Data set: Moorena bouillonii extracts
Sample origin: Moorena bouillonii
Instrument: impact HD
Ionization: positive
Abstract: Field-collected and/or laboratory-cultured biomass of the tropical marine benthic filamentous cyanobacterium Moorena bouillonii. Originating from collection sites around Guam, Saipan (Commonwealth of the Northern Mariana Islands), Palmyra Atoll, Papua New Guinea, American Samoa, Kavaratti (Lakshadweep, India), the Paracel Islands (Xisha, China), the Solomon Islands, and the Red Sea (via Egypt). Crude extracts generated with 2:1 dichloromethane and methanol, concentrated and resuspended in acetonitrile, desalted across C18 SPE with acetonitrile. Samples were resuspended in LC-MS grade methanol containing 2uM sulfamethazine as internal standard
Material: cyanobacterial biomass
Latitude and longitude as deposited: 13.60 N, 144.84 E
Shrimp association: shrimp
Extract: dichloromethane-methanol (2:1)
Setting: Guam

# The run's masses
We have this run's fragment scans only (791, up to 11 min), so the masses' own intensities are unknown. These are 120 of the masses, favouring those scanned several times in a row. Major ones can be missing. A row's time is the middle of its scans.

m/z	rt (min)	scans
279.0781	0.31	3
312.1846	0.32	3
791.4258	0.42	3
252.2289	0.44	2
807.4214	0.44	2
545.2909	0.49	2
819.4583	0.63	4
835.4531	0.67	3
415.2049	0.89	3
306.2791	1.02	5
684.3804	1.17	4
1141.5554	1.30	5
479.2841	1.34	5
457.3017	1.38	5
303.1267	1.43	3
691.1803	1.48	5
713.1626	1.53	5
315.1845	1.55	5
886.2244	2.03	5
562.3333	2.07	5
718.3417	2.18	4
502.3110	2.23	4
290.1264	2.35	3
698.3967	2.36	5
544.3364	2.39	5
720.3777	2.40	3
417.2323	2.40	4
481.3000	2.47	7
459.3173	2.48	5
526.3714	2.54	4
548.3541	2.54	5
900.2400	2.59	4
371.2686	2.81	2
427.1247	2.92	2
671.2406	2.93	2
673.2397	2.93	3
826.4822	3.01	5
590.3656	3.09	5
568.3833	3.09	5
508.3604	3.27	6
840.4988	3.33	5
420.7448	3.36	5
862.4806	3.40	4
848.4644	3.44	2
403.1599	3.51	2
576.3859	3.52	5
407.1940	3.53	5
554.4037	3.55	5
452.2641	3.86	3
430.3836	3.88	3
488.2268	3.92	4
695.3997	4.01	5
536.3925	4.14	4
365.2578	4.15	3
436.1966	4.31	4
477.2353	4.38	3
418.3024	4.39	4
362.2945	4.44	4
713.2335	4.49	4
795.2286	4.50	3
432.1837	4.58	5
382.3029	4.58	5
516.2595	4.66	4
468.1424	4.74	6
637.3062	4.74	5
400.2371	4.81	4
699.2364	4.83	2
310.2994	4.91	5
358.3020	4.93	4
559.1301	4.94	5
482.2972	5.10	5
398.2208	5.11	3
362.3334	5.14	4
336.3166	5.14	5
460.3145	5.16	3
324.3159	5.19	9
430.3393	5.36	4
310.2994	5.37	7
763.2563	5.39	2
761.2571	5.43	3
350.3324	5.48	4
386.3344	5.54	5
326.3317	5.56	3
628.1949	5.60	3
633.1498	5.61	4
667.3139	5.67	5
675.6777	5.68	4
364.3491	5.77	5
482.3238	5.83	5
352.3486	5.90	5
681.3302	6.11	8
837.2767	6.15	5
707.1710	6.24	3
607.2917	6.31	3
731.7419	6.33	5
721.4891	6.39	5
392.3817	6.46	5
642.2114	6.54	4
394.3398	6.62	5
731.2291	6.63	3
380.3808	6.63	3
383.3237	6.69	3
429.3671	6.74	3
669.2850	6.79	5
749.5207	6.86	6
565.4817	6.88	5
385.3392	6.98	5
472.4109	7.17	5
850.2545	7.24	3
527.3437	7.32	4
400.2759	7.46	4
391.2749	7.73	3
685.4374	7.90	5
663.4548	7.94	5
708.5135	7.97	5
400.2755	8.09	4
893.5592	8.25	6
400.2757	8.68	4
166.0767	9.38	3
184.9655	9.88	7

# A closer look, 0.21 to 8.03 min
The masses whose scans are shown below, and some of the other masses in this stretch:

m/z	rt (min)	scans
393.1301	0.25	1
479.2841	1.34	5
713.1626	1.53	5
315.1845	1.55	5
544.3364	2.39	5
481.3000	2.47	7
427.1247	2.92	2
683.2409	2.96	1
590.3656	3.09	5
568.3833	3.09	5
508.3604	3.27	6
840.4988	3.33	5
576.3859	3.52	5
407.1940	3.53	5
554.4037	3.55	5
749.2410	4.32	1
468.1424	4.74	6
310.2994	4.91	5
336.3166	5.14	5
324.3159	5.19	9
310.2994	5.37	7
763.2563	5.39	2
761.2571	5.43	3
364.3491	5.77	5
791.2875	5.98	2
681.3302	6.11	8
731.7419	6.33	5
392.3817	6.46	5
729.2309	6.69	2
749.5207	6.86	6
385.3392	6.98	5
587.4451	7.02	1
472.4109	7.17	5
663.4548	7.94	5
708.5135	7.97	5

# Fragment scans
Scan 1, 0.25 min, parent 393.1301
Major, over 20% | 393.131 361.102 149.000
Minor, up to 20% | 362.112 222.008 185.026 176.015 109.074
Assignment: Best ion formula, uncertain: C18H21N2O8+.
Possible structures for C18H20N2O8 [M+H]+ (probability):
COC(=O)C1=C(C)NC(C)=C(C(=O)OC)C1c1cc(OC)c(O)c([N+](=O)[O-])c1: 39%
other: 61%
Assigned peaks:
393.131 precursor
362.112 C17H18N2O7+•
361.102 C17H17N2O7+

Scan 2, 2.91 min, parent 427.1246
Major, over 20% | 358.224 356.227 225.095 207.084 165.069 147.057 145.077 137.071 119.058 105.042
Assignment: By mass alone: 145.077 C9H9N2+, 137.071 C7H9N2O+.

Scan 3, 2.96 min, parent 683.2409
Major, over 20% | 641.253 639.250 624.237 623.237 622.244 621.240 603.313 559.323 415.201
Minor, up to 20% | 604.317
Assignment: Precursor loses CO2 to 639.250.

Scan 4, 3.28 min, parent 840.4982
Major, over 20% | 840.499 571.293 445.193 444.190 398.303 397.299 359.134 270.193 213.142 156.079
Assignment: Not annotated.

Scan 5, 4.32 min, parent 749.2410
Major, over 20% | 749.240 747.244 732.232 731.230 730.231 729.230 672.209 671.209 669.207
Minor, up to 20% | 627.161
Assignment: Ion C35H42FN2O13S+; neutral C35H41FN2O13S, RDBE 16; structure open.
Assigned peaks:
749.240 precursor
731.230 C35H40FN2O12S+
729.230 C35H41N2O13S+
671.209 C33H36FN2O10S+
669.207 C33H34FN2O12+
627.161 C30H28FN2O12+

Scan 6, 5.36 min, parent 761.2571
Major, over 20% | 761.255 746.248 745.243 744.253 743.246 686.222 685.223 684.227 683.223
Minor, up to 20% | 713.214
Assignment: Precursor loses H2O to 743.246, C2H5NO2 to 686.222.

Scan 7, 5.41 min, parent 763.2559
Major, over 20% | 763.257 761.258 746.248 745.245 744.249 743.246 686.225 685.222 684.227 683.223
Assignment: Precursor loses H2O to 745.245, HF to 743.246.

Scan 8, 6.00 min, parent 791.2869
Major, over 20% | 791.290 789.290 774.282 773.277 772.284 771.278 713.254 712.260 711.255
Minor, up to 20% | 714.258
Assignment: Precursor loses H2O to 773.277, HF to 771.278.

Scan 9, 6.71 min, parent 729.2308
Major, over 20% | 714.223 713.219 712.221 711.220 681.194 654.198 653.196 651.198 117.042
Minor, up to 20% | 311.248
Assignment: Precursor loses H2O to 711.220, C2H5NO2 to 654.198.

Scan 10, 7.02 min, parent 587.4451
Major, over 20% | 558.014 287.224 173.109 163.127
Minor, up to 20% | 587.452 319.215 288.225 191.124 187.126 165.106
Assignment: Unassigned.

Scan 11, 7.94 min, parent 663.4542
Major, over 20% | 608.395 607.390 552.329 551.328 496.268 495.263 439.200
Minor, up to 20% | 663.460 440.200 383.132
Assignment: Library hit: Tris(2,4-di-tert-butylphenyl)phosphate; C42H63O4P; [M+H]+; c1c(C(C)(C)C)ccc(OP(=O)(Oc2ccc(C(C)(C)C)cc2C(C)(C)C)Oc2ccc(C(C)(C)C)cc2C(C)(C)C)c1C(C)(C)C.
Assigned peaks:
663.460 precursor
607.390 C38H56O4P+
551.328 C34H48O4P+

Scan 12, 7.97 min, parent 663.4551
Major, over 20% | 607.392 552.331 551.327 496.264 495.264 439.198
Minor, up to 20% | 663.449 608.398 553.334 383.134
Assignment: Neutral formula C42H63O4P ([M+H]+); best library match Tris(2,4-di-tert-butylphenyl)phosphate, SMILES c1(C(C)(C)C)ccc(OP(=O)(Oc2ccc(C(C)(C)C)cc2C(C)(C)C)Oc2ccc(C(C)(C)C)cc2C(C)(C)C)c(C(C)(C)C)c1.
Assigned peaks:
663.449 precursor
607.392 C38H56O4P+
551.327 C34H48O4P+

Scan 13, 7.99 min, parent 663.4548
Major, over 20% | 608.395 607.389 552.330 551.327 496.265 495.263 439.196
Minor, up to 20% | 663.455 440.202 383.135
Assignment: Level 2: Tris(2,4-di-tert-butylphenyl)phosphate | C42H63O4P | [M+H]+ | CC(C)(C)c1ccc(OP(=O)(Oc2ccc(C(C)(C)C)cc2C(C)(C)C)Oc2ccc(C(C)(C)C)cc2C(C)(C)C)c(C(C)(C)C)c1 A positional isomer or stereoisomer could give the same spectrum.
Assigned peaks:
663.455 precursor
607.389 C38H56O4P+
551.327 C34H48O4P+

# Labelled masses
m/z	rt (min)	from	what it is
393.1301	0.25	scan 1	tentatively C18H21N2O8+
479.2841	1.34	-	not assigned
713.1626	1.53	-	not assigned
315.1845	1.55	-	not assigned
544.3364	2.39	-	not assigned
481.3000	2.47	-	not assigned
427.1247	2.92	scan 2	not assigned
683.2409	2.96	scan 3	not assigned
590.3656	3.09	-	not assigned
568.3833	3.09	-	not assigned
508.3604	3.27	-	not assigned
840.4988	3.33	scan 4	not assigned
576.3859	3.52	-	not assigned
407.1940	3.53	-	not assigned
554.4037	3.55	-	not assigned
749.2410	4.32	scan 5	C35H42FN2O13S+
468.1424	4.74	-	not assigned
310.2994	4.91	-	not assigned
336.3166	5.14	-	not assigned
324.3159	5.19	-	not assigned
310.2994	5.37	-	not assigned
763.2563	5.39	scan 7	not assigned
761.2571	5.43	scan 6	not assigned
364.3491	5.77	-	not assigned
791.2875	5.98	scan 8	not assigned
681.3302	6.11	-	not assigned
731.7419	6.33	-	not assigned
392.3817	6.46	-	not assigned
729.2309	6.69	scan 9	not assigned
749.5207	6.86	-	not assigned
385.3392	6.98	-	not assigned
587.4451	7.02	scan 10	not assigned
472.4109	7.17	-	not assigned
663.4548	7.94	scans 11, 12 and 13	putatively Tris(2,4-di-tert-butylphenyl)phosphate, C42H63O4P [M+H]+, usually a lab contaminant
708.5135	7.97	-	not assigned